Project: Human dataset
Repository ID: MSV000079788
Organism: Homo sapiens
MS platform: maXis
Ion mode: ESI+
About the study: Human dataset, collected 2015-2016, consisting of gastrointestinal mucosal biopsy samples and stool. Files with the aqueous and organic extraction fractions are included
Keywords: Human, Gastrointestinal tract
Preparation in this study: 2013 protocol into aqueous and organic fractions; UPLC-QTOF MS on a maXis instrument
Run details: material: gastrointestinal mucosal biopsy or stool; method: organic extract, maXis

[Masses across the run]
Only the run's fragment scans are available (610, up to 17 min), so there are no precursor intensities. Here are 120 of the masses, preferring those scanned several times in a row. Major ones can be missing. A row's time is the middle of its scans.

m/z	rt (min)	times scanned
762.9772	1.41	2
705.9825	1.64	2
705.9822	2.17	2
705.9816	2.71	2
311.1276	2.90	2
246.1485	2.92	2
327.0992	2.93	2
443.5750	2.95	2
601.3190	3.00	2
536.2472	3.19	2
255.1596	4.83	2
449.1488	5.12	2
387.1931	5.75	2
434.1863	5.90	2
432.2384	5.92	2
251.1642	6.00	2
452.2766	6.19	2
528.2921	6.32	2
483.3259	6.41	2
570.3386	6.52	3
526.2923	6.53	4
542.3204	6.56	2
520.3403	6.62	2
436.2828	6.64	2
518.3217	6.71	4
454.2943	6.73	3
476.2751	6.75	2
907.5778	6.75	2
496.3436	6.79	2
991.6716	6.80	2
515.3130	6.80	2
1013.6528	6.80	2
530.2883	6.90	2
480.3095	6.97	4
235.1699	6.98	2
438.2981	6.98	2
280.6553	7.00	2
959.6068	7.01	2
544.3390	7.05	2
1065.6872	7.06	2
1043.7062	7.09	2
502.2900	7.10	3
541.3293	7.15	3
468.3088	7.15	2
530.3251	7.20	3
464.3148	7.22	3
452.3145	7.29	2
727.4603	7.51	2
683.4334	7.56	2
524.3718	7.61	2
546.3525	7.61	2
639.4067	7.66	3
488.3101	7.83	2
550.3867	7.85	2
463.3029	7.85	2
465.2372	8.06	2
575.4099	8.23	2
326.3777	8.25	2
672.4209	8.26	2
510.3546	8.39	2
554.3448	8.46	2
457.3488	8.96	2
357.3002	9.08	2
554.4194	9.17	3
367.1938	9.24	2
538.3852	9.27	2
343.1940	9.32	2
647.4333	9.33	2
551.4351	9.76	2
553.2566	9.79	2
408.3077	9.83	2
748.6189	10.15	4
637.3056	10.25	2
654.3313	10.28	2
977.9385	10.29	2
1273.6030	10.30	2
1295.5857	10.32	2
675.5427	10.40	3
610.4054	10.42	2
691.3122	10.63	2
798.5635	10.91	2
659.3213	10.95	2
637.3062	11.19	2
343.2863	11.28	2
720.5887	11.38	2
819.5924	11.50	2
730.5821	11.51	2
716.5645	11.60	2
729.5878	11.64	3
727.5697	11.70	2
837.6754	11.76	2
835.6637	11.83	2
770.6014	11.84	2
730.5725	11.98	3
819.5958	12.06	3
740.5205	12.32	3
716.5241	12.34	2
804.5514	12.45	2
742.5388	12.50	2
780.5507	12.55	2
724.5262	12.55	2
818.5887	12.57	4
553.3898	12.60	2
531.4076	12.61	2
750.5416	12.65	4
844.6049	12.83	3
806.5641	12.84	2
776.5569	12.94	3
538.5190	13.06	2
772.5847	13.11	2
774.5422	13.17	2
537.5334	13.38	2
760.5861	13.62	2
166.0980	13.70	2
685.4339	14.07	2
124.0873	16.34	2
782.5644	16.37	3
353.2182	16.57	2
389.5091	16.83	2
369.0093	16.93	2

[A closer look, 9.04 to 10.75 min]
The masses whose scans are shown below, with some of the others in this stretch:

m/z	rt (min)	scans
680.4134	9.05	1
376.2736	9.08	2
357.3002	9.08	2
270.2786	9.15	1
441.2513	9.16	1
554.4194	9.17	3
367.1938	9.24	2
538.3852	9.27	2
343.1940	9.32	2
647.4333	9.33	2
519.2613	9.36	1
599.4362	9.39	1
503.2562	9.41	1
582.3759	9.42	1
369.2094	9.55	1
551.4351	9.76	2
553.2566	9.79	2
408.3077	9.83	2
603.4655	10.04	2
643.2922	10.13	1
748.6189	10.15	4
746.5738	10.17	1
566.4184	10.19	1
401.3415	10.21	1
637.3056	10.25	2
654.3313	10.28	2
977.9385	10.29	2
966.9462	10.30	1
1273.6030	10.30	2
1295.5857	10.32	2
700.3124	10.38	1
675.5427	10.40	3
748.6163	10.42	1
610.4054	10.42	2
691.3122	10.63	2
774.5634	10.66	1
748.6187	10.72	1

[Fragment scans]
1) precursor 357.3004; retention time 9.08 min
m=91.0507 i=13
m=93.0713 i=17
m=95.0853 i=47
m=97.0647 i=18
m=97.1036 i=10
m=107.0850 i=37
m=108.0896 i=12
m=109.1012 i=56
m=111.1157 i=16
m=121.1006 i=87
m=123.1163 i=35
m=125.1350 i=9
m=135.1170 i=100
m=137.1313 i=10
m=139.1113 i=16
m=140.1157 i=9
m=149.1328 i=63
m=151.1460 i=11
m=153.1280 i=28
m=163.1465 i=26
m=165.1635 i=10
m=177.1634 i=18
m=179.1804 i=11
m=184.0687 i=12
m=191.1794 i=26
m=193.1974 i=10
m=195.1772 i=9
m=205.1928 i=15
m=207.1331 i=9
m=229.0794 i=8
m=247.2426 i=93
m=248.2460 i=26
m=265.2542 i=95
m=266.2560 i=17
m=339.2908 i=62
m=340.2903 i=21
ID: C21H41O4+; most likely C21H40O4 as [M+H]+. No structure assigned. Estimated probability 0.94. Class: Glycerolipids.

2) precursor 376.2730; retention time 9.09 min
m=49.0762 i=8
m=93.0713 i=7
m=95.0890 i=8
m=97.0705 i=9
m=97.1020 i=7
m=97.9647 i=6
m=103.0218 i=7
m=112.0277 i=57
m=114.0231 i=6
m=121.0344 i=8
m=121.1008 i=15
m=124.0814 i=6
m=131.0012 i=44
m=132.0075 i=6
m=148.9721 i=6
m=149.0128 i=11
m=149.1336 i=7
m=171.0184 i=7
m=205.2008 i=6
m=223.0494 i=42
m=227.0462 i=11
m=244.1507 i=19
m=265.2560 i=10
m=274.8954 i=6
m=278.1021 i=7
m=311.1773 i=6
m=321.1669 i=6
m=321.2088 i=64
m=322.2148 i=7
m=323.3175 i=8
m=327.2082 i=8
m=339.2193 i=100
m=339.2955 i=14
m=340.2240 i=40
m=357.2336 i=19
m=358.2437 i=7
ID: Fragments with one fitting formula: 121.1008 C9H13+, 97.1020 C7H13+. Formula: undetermined. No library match.

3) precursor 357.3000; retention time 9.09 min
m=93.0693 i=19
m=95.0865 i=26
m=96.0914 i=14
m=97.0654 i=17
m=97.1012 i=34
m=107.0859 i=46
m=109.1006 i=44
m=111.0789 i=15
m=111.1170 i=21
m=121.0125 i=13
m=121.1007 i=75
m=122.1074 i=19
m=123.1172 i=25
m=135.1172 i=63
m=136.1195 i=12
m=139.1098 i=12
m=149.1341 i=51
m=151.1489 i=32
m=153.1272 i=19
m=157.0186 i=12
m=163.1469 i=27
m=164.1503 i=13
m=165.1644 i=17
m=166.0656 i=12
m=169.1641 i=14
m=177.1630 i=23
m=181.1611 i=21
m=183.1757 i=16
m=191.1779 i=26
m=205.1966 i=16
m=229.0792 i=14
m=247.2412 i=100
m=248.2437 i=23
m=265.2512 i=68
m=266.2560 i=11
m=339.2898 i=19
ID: Losses from the precursor: H2O to 339.2898. C21H41O4+; most likely C21H40O4 as [M+H]+. No structure assigned. Estimated probability 0.94. Class: Glycerolipids.

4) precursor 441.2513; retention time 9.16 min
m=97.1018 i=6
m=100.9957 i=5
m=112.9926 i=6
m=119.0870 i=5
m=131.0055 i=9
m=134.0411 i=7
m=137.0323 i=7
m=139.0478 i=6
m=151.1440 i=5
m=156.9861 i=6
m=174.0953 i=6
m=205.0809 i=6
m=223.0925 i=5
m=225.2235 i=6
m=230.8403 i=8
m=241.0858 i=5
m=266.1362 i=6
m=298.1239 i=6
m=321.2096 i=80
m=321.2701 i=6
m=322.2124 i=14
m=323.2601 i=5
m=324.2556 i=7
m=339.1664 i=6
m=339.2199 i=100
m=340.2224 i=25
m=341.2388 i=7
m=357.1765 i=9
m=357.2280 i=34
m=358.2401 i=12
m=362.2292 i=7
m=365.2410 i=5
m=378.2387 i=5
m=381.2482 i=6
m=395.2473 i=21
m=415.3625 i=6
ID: Losses from the precursor: CH2O2 to 395.2473. Fragments with one fitting formula: 97.1018 C7H13+. Formula: undetermined. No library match.

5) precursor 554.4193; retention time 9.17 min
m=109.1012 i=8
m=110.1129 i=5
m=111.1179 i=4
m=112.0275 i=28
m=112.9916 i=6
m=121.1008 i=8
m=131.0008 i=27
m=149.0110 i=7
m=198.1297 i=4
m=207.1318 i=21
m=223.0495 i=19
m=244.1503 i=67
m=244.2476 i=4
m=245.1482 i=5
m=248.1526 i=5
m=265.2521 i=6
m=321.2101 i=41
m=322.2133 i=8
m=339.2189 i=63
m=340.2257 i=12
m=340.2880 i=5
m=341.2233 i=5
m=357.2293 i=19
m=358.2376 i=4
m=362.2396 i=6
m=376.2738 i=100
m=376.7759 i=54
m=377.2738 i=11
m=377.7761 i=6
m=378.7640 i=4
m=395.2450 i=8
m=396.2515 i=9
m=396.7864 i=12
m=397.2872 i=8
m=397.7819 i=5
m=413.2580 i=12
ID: Fragments with one fitting formula: 121.1008 C9H13+, 109.1012 C8H13+. Formula: undetermined. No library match.

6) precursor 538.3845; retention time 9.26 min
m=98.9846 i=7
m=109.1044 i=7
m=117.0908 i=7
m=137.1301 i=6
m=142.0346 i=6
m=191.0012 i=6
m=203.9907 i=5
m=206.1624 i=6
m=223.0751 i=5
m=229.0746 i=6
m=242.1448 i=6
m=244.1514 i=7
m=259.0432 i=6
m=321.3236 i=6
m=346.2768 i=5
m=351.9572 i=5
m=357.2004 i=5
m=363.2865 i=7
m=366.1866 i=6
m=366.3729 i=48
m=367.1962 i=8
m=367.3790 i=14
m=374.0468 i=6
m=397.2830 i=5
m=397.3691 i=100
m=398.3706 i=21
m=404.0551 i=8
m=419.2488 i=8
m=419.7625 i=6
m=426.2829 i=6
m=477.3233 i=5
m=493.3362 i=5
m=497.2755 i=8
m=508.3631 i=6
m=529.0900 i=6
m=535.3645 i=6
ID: LPE 22:0, C27H56NO7P, [M+H]+; lysophosphatidylethanolamine by its class-specific fragments. Branching and the place of the chain on the backbone are not determined.

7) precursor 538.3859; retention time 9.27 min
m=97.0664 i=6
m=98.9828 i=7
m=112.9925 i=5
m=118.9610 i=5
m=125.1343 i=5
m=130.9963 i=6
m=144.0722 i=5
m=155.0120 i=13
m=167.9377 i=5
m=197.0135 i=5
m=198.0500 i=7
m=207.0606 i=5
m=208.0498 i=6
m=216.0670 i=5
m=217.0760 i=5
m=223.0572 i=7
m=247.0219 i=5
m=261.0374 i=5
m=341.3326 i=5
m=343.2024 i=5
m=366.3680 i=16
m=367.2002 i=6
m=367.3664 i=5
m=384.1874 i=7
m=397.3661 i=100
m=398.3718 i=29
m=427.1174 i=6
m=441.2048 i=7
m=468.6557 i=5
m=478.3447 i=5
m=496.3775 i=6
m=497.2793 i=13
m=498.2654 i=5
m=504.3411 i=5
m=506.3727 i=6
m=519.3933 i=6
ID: LPE 22:0, C27H56NO7P, [M+H]+; lysophosphatidylethanolamine by its class-specific fragments.

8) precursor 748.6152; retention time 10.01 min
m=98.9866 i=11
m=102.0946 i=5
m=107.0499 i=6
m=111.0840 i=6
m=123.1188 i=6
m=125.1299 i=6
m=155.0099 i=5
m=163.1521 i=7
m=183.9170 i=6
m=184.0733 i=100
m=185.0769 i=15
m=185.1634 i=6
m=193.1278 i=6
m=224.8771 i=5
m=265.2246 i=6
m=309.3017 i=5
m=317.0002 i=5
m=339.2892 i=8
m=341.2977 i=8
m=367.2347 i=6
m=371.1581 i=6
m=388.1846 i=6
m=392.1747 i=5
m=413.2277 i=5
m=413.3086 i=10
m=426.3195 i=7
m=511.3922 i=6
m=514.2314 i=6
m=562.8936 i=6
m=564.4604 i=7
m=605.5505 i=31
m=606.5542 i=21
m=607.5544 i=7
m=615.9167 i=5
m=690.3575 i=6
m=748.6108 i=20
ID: ether phosphatidylcholine; PC O-34:0; C42H86NO7P; [M+H]+.

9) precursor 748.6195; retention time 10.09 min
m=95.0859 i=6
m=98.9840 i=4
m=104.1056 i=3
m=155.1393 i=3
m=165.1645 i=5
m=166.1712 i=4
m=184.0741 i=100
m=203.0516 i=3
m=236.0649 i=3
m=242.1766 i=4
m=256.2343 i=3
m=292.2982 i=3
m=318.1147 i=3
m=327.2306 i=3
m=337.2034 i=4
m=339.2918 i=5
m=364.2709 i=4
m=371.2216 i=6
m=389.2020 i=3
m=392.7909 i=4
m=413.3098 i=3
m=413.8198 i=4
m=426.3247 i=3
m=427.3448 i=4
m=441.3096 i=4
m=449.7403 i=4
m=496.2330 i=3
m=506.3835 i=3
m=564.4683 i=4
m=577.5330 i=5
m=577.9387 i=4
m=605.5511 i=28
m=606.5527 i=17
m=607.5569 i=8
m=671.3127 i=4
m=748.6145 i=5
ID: Level 3: PC O-34:0 | C42H86NO7P | [M+H]+.

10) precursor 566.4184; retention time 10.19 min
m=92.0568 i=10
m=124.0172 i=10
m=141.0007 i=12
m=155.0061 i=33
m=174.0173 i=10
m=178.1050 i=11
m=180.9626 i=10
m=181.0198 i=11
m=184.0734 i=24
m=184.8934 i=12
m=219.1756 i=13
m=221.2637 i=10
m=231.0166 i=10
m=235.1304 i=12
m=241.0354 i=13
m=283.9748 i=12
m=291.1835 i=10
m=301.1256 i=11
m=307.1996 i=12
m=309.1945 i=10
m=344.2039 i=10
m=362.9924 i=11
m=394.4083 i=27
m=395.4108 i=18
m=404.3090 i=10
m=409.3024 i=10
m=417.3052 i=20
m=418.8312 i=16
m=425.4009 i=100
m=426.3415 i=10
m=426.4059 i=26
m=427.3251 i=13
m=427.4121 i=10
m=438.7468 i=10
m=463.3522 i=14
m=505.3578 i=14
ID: Losses from the precursor: C2H8NO4P to 425.4009. Best ion formula, uncertain: C29H61NO7P+.

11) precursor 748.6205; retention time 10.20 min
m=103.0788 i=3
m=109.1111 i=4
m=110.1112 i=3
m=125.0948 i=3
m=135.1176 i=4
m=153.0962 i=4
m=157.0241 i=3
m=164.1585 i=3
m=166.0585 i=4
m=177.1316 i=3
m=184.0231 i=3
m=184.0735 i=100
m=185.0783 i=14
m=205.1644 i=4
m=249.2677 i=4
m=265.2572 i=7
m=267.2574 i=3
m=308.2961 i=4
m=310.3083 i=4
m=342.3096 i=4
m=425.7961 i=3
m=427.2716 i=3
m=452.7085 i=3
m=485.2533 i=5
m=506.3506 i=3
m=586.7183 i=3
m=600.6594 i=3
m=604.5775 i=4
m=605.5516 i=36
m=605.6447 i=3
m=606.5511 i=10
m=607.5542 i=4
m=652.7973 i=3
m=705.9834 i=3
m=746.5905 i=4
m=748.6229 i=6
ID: [M+H]+ of PC O-34:0, C42H86NO7P (rule-based lipid annotation).

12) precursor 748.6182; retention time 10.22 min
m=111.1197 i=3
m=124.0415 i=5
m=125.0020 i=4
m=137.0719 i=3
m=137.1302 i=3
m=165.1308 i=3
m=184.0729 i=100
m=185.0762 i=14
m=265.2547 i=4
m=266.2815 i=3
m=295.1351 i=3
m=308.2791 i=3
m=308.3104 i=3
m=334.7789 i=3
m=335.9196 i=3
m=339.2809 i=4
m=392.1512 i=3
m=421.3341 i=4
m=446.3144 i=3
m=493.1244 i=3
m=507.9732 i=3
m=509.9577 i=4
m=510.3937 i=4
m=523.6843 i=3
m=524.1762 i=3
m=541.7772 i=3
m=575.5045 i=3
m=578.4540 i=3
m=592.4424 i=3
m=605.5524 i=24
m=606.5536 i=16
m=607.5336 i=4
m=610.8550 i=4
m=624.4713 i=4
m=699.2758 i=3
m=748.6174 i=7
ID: [M+H]+ of PC O-34:0, C42H86NO7P (rule-based lipid annotation).

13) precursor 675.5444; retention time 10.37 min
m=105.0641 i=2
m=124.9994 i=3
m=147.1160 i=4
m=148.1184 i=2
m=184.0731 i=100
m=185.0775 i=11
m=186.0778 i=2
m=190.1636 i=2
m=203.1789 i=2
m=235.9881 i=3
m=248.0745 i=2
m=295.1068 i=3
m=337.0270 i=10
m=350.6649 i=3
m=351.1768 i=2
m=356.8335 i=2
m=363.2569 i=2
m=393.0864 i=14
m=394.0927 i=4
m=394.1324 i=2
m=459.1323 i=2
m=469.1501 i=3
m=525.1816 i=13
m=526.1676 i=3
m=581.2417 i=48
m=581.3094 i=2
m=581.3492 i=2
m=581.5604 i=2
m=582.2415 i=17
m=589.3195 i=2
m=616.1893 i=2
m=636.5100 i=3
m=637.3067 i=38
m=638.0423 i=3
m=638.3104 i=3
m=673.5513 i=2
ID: Level 3: SM 32:1;O2 | C37H75N2O6P | [M+H]+.

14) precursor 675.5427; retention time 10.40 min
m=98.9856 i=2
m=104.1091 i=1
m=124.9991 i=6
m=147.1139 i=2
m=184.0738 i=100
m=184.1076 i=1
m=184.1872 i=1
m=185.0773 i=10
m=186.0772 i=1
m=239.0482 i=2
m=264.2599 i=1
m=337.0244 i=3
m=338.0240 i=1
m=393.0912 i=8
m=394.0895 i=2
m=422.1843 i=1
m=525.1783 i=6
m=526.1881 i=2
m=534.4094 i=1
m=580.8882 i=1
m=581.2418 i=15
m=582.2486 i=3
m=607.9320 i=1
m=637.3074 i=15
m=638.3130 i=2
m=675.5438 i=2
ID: Level 3: SM 32:1;O2 | C37H75N2O6P | [M+H]+. Only the total of carbons and double bonds is known.

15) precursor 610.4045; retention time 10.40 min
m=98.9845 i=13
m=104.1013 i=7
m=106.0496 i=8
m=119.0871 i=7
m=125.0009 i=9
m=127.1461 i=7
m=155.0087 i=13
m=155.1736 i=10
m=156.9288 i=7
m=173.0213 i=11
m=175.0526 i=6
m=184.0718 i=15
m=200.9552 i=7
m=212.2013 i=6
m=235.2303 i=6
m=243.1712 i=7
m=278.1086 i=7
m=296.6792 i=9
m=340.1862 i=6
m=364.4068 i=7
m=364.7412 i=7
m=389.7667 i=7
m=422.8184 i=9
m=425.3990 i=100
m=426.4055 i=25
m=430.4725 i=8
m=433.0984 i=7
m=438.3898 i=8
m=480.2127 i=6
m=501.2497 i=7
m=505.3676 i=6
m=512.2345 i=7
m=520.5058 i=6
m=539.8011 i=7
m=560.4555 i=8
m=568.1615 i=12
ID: Likely the lipid LPS 24:0 (C30H60NO9P, [M+H]+). Estimated probability 0.78.

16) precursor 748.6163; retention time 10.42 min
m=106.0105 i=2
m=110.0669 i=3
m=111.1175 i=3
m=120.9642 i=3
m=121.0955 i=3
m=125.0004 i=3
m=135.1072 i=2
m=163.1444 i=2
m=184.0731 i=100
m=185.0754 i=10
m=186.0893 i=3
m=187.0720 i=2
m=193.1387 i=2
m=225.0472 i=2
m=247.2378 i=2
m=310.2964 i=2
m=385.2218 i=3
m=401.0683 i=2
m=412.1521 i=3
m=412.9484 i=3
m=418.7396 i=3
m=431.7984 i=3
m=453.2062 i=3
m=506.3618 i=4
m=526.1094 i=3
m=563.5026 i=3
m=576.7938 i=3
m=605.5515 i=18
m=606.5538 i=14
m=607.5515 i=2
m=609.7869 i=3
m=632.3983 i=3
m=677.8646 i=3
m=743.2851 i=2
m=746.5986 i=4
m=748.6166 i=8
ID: ether phosphatidylcholine; PC O-34:0; C42H86NO7P; [M+H]+.

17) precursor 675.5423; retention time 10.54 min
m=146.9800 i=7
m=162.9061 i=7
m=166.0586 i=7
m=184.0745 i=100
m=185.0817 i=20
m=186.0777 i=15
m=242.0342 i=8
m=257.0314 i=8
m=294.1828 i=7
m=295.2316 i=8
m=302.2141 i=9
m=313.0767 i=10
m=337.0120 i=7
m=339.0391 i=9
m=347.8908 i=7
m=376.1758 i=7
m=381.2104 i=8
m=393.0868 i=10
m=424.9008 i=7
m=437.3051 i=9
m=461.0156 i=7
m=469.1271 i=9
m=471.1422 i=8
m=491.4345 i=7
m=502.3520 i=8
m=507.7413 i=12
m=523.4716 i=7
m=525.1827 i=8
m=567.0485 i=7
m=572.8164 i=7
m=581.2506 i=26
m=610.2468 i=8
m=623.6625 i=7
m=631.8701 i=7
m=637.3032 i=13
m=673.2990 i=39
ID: Likely the lipid SM 32:1;O2 (C37H75N2O6P, [M+H]+).

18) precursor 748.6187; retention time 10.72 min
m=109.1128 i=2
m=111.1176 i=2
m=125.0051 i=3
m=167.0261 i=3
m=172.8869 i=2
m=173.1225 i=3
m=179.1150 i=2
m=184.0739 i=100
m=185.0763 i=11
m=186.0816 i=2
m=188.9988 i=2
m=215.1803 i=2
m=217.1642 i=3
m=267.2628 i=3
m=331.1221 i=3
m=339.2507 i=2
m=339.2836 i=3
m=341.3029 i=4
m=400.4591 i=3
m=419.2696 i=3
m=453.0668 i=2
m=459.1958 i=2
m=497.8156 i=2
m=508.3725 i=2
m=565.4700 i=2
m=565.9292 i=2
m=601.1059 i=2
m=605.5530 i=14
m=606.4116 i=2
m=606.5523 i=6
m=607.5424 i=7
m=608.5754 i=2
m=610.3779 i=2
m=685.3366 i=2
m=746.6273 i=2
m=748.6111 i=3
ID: ether phosphatidylcholine; PC O-34:0; C42H86NO7P; [M+H]+. Only the total of carbons and double bonds is known.

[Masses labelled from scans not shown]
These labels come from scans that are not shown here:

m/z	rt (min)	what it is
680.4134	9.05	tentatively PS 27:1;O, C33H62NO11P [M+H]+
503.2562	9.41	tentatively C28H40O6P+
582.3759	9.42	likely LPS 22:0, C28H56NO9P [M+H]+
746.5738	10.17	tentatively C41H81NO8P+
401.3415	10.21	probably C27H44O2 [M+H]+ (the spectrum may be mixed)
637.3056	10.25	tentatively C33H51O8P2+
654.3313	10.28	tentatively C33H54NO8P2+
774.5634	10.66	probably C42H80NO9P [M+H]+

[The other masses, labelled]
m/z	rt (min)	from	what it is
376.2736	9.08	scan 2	unknown
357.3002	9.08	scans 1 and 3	probably C21H40O4 [M+H]+
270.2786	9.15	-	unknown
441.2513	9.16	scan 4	unknown
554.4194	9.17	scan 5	unknown
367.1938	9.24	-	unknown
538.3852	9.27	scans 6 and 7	LPE 22:0, C27H56NO7P [M+H]+
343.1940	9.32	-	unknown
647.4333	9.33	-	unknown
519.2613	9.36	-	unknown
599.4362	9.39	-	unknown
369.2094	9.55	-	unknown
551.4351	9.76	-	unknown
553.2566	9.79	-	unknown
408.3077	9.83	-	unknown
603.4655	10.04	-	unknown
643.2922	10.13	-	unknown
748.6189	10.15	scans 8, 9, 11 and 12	PC O-34:0, C42H86NO7P [M+H]+
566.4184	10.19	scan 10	tentatively C29H61NO7P+
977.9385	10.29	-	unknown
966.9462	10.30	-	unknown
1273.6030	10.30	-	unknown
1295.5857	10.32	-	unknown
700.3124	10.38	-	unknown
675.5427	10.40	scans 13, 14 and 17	SM 32:1;O2, C37H75N2O6P [M+H]+
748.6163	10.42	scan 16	PC O-34:0, C42H86NO7P [M+H]+
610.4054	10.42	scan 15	likely LPS 24:0, C30H60NO9P [M+H]+
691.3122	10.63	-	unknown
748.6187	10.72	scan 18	PC O-34:0, C42H86NO7P [M+H]+